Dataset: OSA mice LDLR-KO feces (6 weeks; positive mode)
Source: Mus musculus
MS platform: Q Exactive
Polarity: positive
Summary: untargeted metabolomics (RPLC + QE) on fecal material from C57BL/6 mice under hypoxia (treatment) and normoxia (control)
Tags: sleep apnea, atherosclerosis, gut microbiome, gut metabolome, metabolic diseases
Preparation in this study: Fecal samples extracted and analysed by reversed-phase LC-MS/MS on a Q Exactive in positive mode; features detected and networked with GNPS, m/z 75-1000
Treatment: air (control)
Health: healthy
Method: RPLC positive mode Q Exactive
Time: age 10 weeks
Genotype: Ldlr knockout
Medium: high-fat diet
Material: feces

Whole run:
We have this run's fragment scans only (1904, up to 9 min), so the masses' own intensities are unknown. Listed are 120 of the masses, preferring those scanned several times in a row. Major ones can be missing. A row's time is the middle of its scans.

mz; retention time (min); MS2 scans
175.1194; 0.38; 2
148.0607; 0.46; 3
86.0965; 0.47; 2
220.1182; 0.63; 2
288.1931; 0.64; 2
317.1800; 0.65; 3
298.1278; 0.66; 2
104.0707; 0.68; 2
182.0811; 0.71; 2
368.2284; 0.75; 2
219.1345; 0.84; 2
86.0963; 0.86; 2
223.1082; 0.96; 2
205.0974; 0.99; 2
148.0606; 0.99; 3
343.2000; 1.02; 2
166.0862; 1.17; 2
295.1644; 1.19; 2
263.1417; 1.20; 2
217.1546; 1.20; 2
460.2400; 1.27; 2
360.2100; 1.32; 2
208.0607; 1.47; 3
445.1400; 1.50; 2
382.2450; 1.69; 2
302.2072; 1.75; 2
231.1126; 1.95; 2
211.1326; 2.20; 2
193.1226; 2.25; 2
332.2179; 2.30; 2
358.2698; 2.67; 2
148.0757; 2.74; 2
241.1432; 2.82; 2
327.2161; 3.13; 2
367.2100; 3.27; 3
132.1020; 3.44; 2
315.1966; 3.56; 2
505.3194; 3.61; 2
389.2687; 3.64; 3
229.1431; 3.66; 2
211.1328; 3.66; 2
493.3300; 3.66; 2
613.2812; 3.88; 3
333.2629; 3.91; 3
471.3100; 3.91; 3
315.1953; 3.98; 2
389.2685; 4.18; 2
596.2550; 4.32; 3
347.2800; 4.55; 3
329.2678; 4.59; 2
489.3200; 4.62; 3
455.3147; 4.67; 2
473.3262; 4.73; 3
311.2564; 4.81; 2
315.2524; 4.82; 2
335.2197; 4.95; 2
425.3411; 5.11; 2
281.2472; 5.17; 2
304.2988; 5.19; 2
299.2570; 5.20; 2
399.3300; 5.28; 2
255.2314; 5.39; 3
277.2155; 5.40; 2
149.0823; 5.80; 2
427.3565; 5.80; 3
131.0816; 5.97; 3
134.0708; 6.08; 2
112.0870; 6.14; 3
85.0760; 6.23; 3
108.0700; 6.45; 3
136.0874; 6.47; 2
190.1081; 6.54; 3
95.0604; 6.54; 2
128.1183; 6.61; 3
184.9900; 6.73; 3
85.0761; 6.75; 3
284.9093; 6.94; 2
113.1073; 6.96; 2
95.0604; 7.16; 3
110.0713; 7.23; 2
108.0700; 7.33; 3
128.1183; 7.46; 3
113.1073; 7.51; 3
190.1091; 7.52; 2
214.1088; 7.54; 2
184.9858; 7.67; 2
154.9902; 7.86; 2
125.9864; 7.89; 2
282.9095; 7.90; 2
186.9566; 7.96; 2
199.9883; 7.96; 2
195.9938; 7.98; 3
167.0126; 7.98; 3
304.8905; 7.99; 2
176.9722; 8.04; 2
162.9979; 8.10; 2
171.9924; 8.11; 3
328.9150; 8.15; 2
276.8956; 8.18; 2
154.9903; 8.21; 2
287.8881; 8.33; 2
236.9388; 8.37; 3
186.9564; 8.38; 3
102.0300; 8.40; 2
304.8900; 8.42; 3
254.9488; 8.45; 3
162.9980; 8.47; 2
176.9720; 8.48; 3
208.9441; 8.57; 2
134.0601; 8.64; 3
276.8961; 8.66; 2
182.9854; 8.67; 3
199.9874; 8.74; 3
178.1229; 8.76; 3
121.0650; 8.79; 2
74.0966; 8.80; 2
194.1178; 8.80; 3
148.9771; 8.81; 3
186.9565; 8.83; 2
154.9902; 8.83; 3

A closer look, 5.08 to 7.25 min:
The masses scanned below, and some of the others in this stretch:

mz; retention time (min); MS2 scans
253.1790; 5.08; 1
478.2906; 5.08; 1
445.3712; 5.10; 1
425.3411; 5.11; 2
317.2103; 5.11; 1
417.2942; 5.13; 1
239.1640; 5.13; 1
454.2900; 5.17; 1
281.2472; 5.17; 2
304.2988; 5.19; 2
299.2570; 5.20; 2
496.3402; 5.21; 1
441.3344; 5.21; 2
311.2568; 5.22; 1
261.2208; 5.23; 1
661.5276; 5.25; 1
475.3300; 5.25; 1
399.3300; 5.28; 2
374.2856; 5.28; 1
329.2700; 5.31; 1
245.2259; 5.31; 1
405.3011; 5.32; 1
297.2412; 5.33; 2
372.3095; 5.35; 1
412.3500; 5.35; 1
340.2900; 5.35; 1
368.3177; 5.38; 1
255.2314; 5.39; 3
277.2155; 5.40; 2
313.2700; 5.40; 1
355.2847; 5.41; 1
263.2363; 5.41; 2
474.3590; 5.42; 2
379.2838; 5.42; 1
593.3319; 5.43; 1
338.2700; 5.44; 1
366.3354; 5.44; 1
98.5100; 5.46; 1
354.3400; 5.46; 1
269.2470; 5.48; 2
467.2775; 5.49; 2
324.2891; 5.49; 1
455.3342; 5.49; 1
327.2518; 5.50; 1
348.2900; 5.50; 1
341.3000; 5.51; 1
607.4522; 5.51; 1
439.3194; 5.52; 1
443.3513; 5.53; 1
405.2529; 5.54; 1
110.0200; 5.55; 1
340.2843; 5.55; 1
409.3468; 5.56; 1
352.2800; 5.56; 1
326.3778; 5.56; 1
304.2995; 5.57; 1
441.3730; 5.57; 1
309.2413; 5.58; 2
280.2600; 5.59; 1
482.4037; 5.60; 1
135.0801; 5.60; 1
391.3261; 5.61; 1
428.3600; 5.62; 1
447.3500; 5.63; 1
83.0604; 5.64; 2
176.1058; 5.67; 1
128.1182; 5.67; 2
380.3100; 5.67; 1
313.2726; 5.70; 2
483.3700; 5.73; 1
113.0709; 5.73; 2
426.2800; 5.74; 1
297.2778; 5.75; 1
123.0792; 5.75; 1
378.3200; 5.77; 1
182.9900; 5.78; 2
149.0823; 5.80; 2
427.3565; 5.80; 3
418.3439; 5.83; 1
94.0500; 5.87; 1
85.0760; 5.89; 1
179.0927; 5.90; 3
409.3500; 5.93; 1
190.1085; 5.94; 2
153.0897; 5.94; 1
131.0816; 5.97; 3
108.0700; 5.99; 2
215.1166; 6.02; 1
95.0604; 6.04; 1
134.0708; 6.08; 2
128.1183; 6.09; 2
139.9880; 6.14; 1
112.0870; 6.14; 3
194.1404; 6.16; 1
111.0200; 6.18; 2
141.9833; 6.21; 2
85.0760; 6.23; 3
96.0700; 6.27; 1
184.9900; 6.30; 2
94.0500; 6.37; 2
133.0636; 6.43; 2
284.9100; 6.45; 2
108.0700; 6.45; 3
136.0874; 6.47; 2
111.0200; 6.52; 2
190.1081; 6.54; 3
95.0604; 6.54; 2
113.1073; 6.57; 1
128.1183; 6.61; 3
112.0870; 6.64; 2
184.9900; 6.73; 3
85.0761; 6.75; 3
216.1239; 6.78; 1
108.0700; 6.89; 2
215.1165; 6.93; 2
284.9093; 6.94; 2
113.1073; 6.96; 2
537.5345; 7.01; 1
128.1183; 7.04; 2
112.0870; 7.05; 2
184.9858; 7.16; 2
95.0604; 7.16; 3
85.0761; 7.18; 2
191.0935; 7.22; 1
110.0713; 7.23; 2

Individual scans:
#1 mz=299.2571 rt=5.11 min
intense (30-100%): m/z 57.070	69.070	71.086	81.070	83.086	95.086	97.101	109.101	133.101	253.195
Ion formula C18H35O3+; adduct and structure open. Estimated probability 1.00.
Ranked candidates for C18H34O3 [M+H]+:
- 0.11 FA 18:1+1O, CCCCCCCCC1OC1CCCCCCCC(=O)O
- 0.04 10-Oxooctadecanoic acid, CCCCCCCCC(=O)CCCCCCCCC(=O)O
- 0.85 other
Assigned peaks:
- 57.070 C4H9+
- 69.070 C5H9+
- 71.086 C5H11+
- 81.070 C6H9+
- 83.086 C6H11+
- 95.086 C7H11+
- 97.101 C7H13+
- 109.101 C8H13+
- 133.101 C10H13+

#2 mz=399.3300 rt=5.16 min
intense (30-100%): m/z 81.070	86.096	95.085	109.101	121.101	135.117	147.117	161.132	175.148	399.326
Small ions: 161.132 C12H17+, 147.117 C11H15+, 135.117 C10H15+, 109.101 C8H13+, 95.085 C7H11+, 86.096 C5H12N+, 81.070 C6H9+.

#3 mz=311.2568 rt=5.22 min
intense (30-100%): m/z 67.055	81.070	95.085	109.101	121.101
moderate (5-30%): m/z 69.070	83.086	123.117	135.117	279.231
Ion formula C19H35O3+; adduct and structure open. This scan alone may not settle the call. Estimated probability 0.98.
Assigned peaks:
- 67.055 C5H7+
- 69.070 C5H9+
- 81.070 C6H9+
- 83.086 C6H11+
- 95.085 C7H11+
- 109.101 C8H13+
- 123.117 C9H15+
- 135.117 C10H15+
- 279.231 C18H31O2+ loss of CH4O

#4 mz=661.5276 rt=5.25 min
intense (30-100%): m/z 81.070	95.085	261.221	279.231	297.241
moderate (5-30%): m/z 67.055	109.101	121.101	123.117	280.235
Tentative formulas, best first: C37H73O9+, score 0.18. Small ions: 123.117 C9H15+, 109.101 C8H13+, 95.085 C7H11+, 81.070 C6H9+, 67.055 C5H7+.

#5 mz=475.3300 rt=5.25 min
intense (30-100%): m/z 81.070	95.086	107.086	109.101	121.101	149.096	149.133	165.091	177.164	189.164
Small ions: 149.133 C11H17+, 109.101 C8H13+, 107.086 C8H11+, 95.086 C7H11+, 81.070 C6H9+.

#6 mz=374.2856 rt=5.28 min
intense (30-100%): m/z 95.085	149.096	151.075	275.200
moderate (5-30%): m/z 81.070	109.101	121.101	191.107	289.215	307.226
Small ions: 109.101 C8H13+, 95.085 C7H11+, 81.070 C6H9+.

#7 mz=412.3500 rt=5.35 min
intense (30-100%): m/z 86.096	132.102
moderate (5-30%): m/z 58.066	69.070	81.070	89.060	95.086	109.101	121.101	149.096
Small ions: 109.101 C8H13+, 95.086 C7H11+, 89.060 C4H9O2+, 86.096 C5H12N+, 81.070 C6H9+, 69.070 C5H9+, 58.066 C3H8N+.

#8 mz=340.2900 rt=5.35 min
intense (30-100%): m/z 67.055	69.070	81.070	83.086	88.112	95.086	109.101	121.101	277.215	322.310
Small ions: 109.101 C8H13+, 95.086 C7H11+, 88.112 C5H14N+, 83.086 C6H11+, 81.070 C6H9+, 69.070 C5H9+, 67.055 C5H7+.

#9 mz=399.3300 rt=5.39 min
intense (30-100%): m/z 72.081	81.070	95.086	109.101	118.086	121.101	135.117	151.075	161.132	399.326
Ion formula probably C27H43O2+. Estimated probability 0.72.
Assigned peaks:
- 81.070 C6H9+
- 95.086 C7H11+
- 109.101 C8H13+
- 135.117 C10H15+
- 151.075 C9H11O2+
- 161.132 C12H17+
- 399.326 precursor

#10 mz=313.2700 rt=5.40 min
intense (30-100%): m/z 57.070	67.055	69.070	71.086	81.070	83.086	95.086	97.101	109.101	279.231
Likely formula C19H36O3 ([M+H]+, ion C19H37O3+). Estimated probability 0.76. Likely class: Fatty Acyls.
Assigned peaks:
- 57.070 C4H9+
- 67.055 C5H7+
- 69.070 C5H9+
- 71.086 C5H11+
- 81.070 C6H9+
- 83.086 C6H11+
- 95.086 C7H11+
- 97.101 C7H13+
- 109.101 C8H13+
- 279.231 C18H31O2+

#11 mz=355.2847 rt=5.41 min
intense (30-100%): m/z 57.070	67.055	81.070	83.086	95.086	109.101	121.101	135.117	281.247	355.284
Ion formula probably C21H39O4+. This scan alone may not settle the call. Estimated probability 0.80.
Assigned peaks:
- 57.070 C4H9+
- 67.055 C5H7+
- 81.070 C6H9+
- 83.086 C6H11+
- 95.086 C7H11+
- 109.101 C8H13+
- 135.117 C10H15+
- 281.247 C18H33O2+ loss of C3H6O2
- 355.284 precursor

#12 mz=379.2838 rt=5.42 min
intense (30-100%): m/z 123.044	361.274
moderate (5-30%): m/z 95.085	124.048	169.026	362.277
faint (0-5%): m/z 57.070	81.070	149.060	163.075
Ion formula C23H39O4+; adduct and structure open. This scan alone may not settle the call. Estimated probability 0.98.
Assigned peaks:
- 81.070 C6H9+
- 95.085 C7H11+
- 123.044 C7H7O2+
- 361.274 C23H37O3+ loss of H2O

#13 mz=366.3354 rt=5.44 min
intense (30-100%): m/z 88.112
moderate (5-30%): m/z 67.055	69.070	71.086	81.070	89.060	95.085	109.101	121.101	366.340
Likely formula C23H43NO2 ([M+H]+, ion C23H44NO2+). Estimated probability 0.83.
Ranked candidates for C23H43NO2 [M+H]+:
- 0.23 N-pentyl-11-[(2S,3R)-3-pentyloxiran-2-yl]undec-9-enamide, CCCCCNC(=O)CCCCCCCC=CCC1OC1CCCCC
- 0.77 other
Assigned peaks:
- 67.055 C5H7+
- 69.070 C5H9+
- 71.086 C5H11+
- 81.070 C6H9+
- 88.112 C5H14N+
- 95.085 C7H11+
- 109.101 C8H13+
- 366.340 precursor

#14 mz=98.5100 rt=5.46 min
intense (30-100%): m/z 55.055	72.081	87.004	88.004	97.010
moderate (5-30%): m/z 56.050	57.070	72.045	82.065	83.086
No annotation.

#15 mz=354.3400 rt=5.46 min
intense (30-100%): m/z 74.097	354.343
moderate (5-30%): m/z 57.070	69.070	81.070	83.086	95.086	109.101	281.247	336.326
Small ions: 109.101 C8H13+, 95.086 C7H11+, 83.086 C6H11+, 81.070 C6H9+, 74.097 C4H12N+, 69.070 C5H9+, 57.070 C4H9+.

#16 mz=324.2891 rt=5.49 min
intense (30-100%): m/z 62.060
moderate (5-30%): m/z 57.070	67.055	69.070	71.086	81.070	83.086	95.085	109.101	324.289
Tentatively the lipid NAE 18:2 (C20H37NO2, [M+H]+). Estimated probability 0.68.
Assigned peaks:
- 57.070 C4H9+
- 62.060 C2H8NO+
- 67.055 C5H7+
- 69.070 C5H9+
- 71.086 C5H11+
- 81.070 C6H9+
- 83.086 C6H11+
- 95.085 C7H11+
- 109.101 C8H13+
- 324.289 precursor

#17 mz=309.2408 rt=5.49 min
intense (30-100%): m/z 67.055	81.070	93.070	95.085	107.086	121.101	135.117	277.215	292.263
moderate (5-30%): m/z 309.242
Ion formula C19H33O3+; adduct and structure open. Estimated probability 1.00. Likely class: Fatty Acyls.
Assigned peaks:
- 67.055 C5H7+
- 81.070 C6H9+
- 93.070 C7H9+
- 95.085 C7H11+
- 107.086 C8H11+
- 135.117 C10H15+
- 277.215 C18H29O2+ loss of CH4O
- 309.242 precursor

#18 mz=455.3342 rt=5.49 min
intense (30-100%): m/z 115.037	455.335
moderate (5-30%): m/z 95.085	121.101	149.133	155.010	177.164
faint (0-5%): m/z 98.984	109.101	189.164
Likely formula C24H48O6 ([M+Na]+, ion C24H48NaO6+). Estimated probability 0.74.
Assigned peaks:
- 95.085 C7H11+
- 109.101 C8H13+
- 115.037 C3H8NaO3+
- 149.133 C11H17+
- 177.164 C13H21+
- 189.164 C14H21+
- 455.335 precursor

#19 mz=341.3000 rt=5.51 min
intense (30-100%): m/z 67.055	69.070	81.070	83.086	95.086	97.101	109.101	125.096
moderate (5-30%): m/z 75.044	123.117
Small ions: 123.117 C9H15+, 109.101 C8H13+, 97.101 C7H13+, 95.086 C7H11+, 83.086 C6H11+, 81.070 C6H9+, 75.044 C3H7O2+, 69.070 C5H9+, 67.055 C5H7+.

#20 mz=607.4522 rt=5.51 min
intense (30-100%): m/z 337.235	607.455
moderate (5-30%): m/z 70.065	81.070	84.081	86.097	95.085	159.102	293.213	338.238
Small ions: 86.097 C5H12N+, 84.081 C5H10N+, 81.070 C6H9+, 70.065 C4H8N+.

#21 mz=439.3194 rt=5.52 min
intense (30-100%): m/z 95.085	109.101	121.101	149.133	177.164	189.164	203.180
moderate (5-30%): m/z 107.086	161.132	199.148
Tentative formulas, best first: C24H43N2O5+, score 0.13. Small ions: 149.133 C11H17+, 109.101 C8H13+, 107.086 C8H11+, 95.085 C7H11+.

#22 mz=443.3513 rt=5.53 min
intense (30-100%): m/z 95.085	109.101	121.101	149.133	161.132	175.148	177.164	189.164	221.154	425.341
Mass differences fit H2O to 425.341. Small ions: 149.133 C11H17+, 109.101 C8H13+, 95.085 C7H11+.

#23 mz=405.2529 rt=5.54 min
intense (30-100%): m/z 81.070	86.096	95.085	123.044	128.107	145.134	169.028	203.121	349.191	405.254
Likely formula C26H32N2O2 ([M+H]+, ion C26H33N2O2+). This scan alone may not settle the call. Estimated probability 0.77.
Assigned peaks:
- 81.070 C6H9+
- 86.096 C5H12N+
- 95.085 C7H11+
- 123.044 C7H7O2+
- 128.107 C7H14NO+
- 145.134 C7H17N2O+
- 349.191 C22H25N2O2+ loss of C4H8
- 405.254 precursor

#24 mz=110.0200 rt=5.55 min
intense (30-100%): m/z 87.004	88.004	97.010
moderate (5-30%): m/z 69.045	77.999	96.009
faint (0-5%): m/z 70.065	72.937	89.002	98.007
Reads as inorganic or metal-containing ion. Estimated probability 0.91.

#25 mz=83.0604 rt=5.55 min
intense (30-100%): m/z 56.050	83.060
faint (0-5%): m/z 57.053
Likely formula C4H6N2 ([M+H]+, ion C4H7N2+). Estimated probability 0.83.
Ranked candidates for C4H6N2 [M+H]+:
- 0.15 Fomepizole, Cc1cn[nH]c1
- 0.08 4-methylimidazole, Cc1cnc[nH]1
- 0.08 1-Methylimidazole, Cn1ccnc1
- 0.04 2-Methylimidazole, Cc1ncc[nH]1
- 0.65 other
Assigned peaks:
- 56.050 C3H6N+ loss of HCN
- 83.060 precursor

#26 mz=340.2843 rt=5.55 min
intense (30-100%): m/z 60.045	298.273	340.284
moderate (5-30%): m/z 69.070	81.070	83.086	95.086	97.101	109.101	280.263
Likely formula C20H37NO3 ([M+H]+, ion C20H38NO3+). Estimated probability 0.79. Likely class: Fatty Acyls.
Assigned peaks:
- 60.045 C2H6NO+
- 69.070 C5H9+
- 81.070 C6H9+
- 83.086 C6H11+
- 95.086 C7H11+
- 97.101 C7H13+
- 109.101 C8H13+
- 280.263 C18H34NO+ loss of C2H4O2
- 298.273 C18H36NO2+ loss of C2H2O
- 340.284 precursor

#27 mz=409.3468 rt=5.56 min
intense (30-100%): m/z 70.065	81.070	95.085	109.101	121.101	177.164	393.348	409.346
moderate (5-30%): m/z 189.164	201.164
Small ions: 109.101 C8H13+, 95.085 C7H11+, 81.070 C6H9+, 70.065 C4H8N+.

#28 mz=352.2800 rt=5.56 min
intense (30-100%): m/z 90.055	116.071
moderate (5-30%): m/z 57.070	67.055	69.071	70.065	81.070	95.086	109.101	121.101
Small ions: 116.071 C5H10NO2+, 109.101 C8H13+, 95.086 C7H11+, 90.055 C3H8NO2+, 81.070 C6H9+, 70.065 C4H8N+, 69.071 C5H9+, 67.055 C5H7+, 57.070 C4H9+.

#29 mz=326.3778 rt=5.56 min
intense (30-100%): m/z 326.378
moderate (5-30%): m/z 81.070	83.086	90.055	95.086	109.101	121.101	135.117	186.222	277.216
Ion formula probably C22H48N+.

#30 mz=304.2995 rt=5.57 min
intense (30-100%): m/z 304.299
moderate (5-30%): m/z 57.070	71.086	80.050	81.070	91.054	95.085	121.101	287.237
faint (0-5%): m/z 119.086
Ion formula probably C21H38N+. Estimated probability 0.66.
Assigned peaks:
- 57.070 C4H9+
- 71.086 C5H11+
- 80.050 C5H6N+
- 81.070 C6H9+
- 91.054 C7H7+
- 95.085 C7H11+
- 119.086 C9H11+
- 304.299 precursor

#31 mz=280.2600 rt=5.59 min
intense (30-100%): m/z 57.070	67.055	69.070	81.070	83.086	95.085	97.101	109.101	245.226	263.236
Ion formula probably C18H34NO+. Estimated probability 0.80.
Assigned peaks:
- 57.070 C4H9+
- 67.055 C5H7+
- 69.070 C5H9+
- 81.070 C6H9+
- 83.086 C6H11+
- 95.085 C7H11+
- 97.101 C7H13+
- 109.101 C8H13+
- 245.226 C18H29+ loss of H2O + NH3
- 263.236 C18H31O+ loss of NH3

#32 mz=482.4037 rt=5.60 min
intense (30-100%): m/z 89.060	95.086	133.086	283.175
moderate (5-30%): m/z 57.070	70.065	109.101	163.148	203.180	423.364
Ion formula C25H56NO7+; adduct and structure open. This scan alone may not settle the call. Estimated probability 0.93.
Assigned peaks:
- 57.070 C4H9+
- 95.086 C7H11+
- 109.101 C8H13+
- 163.148 C12H19+
- 203.180 C15H23+
- 283.175 C12H27O7+

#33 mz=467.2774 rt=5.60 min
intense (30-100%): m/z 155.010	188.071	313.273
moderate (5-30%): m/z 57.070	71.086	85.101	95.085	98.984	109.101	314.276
Ion formula probably C22H44O8P+. Estimated probability 0.68.
Assigned peaks:
- 57.070 C4H9+
- 71.086 C5H11+
- 85.101 C6H13+
- 95.085 C7H11+
- 98.984 H4O4P+
- 109.101 C8H13+
- 155.010 C3H8O5P+
- 313.273 C19H37O3+

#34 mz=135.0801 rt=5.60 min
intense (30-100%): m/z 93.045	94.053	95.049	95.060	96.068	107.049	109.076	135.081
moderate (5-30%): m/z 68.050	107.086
Ion formula C9H11O+; adduct and structure open.

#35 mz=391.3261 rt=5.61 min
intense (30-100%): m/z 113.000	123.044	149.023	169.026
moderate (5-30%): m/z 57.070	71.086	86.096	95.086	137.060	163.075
Small ions: 95.086 C7H11+, 86.096 C5H12N+, 71.086 C5H11+, 57.070 C4H9+.

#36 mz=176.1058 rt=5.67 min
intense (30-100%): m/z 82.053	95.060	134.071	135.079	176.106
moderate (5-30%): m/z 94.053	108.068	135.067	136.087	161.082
Ion formula probably C11H14NO+. Another ion of the same compound would help confirm this.

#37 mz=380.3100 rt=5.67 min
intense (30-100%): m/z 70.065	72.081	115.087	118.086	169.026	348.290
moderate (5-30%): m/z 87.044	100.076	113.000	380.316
Small ions: 118.086 C5H12NO2+, 115.087 C5H11N2O+, 87.044 C4H7O2+, 72.081 C4H10N+, 70.065 C4H8N+.

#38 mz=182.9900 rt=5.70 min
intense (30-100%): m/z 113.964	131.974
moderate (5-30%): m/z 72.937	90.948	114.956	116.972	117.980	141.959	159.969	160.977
Reads as inorganic or metal-containing ion. Estimated probability 0.80.

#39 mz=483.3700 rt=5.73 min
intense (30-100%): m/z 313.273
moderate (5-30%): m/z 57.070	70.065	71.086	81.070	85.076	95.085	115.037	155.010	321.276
Small ions: 95.085 C7H11+, 85.076 C4H9N2+, 81.070 C6H9+, 71.086 C5H11+, 70.065 C4H8N+, 57.070 C4H9+.

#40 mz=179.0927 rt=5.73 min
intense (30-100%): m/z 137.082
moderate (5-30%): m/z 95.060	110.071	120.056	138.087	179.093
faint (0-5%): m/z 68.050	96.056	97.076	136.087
Likely formula C8H10N4O ([M+H]+, ion C8H11N4O+). Estimated probability 0.85.
Assigned peaks:
- 68.050 C4H6N+
- 95.060 C5H7N2+ loss of C3H4N2O
- 96.056 C4H6N3+ loss of C4H5NO
- 97.076 C5H9N2+ loss of C3H2N2O
- 110.071 C5H8N3+ loss of C3H3NO
- 120.056 C6H6N3+ loss of C2H5NO
- 136.087 C7H10N3+ loss of HNCO
- 137.082 C6H9N4+ loss of C2H2O
- 179.093 precursor

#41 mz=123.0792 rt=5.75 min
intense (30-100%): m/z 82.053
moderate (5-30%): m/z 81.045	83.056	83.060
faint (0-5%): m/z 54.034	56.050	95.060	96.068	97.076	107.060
Small ions: 83.060 C4H7N2+, 81.045 C4H5N2+.

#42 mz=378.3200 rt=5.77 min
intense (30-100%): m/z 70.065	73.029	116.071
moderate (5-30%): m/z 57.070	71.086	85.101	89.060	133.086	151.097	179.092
Ion formula probably C20H44NO5+. Estimated probability 0.76.
Assigned peaks:
- 57.070 C4H9+
- 71.086 C5H11+
- 73.029 C3H5O2+
- 85.101 C6H13+
- 151.097 C6H15O4+
- 179.092 C7H15O5+

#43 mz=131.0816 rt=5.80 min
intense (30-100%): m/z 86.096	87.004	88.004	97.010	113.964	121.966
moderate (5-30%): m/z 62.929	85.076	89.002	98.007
Ion formula probably C5H11N2O2+. Another ion of the same compound would help confirm this. Much of the strong signal is not assigned to this ion.

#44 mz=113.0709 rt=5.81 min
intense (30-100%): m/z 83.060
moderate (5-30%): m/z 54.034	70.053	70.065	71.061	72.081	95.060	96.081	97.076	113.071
Likely formula C5H8N2O ([M+H]+, ion C5H9N2O+). Estimated probability 0.78.
Assigned peaks:
- 54.034 C3H4N+ loss of C2H5NO
- 70.065 C4H8N+ loss of HNCO
- 71.061 C3H7N2+ loss of C2H2O
- 83.060 C4H7N2+ loss of CH2O
- 95.060 C5H7N2+ loss of H2O
- 113.071 precursor

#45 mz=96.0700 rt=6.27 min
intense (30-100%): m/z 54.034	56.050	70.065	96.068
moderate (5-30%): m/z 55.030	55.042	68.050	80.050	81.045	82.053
Small ions: 81.045 C4H5N2+, 80.050 C5H6N+, 68.050 C4H6N+, 56.050 C3H6N+, 55.030 C2H3N2+, 54.034 C3H4N+.

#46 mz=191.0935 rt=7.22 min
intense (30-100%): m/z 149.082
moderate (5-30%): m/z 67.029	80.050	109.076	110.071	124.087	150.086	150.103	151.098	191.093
Likely formula C9H10N4O ([M+H]+, ion C9H11N4O+). Estimated probability 0.90.
Assigned peaks:
- 67.029 C3H3N2+
- 80.050 C5H6N+
- 109.076 C6H9N2+ loss of C3H2N2O
- 110.071 C5H8N3+ loss of C4H3NO
- 124.087 C6H10N3+ loss of C3HNO
- 149.082 C7H9N4+ loss of C2H2O
- 191.093 precursor

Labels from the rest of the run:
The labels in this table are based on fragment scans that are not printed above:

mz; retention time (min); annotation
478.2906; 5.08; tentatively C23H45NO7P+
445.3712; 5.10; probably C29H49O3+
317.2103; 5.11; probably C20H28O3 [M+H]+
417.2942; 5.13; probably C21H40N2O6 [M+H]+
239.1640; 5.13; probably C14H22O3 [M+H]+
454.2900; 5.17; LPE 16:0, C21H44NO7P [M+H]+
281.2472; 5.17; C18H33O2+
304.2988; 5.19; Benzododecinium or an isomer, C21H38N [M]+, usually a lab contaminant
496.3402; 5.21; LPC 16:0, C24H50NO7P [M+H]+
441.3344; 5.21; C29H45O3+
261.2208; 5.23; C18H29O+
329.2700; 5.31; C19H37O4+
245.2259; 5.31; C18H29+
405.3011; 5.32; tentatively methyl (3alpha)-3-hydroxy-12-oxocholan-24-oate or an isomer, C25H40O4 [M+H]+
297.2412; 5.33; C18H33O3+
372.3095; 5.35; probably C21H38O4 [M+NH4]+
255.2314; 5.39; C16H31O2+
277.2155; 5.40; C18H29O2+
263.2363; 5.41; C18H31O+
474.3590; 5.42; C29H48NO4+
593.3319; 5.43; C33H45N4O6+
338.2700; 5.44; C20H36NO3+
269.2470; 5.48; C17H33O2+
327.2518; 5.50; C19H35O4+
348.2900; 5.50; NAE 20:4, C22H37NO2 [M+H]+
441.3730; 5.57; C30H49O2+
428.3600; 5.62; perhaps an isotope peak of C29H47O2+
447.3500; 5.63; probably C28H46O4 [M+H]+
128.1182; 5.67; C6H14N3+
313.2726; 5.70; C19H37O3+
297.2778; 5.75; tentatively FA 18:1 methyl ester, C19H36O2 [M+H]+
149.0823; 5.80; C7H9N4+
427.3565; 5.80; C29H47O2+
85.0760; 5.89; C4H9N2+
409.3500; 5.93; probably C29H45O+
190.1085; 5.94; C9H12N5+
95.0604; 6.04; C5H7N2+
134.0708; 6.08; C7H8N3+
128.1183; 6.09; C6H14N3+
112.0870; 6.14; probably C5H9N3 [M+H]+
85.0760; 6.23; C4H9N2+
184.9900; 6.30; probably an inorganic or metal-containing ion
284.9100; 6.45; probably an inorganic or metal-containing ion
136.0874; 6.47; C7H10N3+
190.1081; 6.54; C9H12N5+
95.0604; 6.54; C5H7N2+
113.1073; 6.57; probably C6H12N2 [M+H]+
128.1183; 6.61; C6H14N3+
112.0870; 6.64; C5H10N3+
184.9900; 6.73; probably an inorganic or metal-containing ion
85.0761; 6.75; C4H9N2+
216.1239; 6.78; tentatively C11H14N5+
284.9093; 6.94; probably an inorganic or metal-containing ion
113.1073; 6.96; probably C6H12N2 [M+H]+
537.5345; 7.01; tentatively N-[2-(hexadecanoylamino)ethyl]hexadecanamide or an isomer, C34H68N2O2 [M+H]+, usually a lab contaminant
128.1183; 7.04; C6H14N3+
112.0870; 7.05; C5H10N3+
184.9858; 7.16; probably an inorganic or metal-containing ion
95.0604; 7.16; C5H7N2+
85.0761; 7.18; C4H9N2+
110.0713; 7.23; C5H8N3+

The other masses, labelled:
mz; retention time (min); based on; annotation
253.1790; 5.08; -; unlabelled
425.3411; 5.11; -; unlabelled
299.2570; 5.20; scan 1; C18H35O3+
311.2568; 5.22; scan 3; probably C19H35O3+
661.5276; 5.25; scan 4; unlabelled
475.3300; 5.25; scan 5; unlabelled
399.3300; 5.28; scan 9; tentatively C27H43O2+
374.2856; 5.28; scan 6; unlabelled
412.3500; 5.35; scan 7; unlabelled
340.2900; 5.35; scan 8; unlabelled
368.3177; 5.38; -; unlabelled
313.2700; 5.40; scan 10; probably C19H36O3 [M+H]+
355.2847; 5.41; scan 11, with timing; probably [M+H]+ of the molecule that gives 372.3095 (C21H38O4)
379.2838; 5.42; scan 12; probably C23H39O4+
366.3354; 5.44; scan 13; probably C23H43NO2 [M+H]+
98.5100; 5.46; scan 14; unlabelled
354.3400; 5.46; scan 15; unlabelled
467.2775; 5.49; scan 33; tentatively C22H44O8P+
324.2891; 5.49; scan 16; tentatively NAE 18:2, C20H37NO2 [M+H]+
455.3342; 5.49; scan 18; probably C24H48O6 [M+Na]+
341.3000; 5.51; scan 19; unlabelled
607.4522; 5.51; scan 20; unlabelled
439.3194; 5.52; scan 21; unlabelled
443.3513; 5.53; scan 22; unlabelled
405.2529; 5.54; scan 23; probably C26H32N2O2 [M+H]+
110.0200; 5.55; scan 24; probably an inorganic or metal-containing ion
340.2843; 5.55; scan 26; probably C20H37NO3 [M+H]+
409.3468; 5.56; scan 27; unlabelled
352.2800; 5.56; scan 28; unlabelled
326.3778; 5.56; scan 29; tentatively C22H48N+
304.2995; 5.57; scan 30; tentatively C21H38N+
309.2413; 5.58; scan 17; C19H33O3+
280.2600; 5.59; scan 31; tentatively C18H34NO+
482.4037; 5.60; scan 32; probably C25H56NO7+
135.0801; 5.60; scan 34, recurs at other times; probably C9H11O+ (perhaps background, or a peak's tail)
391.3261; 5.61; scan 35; unlabelled
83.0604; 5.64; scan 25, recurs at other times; probably C4H6N2 [M+H]+ (perhaps background, or a peak's tail)
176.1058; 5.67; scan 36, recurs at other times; tentatively C11H14NO+ (perhaps background, or a peak's tail)
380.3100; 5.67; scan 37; unlabelled
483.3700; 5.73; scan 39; unlabelled
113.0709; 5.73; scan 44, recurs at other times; probably C5H8N2O [M+H]+ (perhaps background, or a peak's tail)
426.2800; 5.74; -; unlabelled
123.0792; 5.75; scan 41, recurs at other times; unlabelled (perhaps background, or a peak's tail)
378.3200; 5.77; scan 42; tentatively C20H44NO5+
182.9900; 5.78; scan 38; probably an inorganic or metal-containing ion
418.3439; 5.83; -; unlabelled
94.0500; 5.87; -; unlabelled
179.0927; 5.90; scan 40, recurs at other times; probably C8H10N4O [M+H]+ (perhaps background, or a peak's tail)
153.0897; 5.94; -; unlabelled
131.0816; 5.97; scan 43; tentatively C5H11N2O2+ (the spectrum may be mixed)
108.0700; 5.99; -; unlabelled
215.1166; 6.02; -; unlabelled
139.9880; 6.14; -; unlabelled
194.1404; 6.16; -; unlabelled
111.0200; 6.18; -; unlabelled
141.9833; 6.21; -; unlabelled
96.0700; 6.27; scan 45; unlabelled
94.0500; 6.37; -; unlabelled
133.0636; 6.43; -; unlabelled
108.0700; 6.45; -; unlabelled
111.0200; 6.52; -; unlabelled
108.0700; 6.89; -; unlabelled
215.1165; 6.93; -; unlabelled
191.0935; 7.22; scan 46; probably C9H10N4O [M+H]+

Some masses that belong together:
- At 5.35 min, 2 masses probably come from one molecule, C21H38O4: 372.3095 [M+NH4]+ and 355.2847 [M+H]+.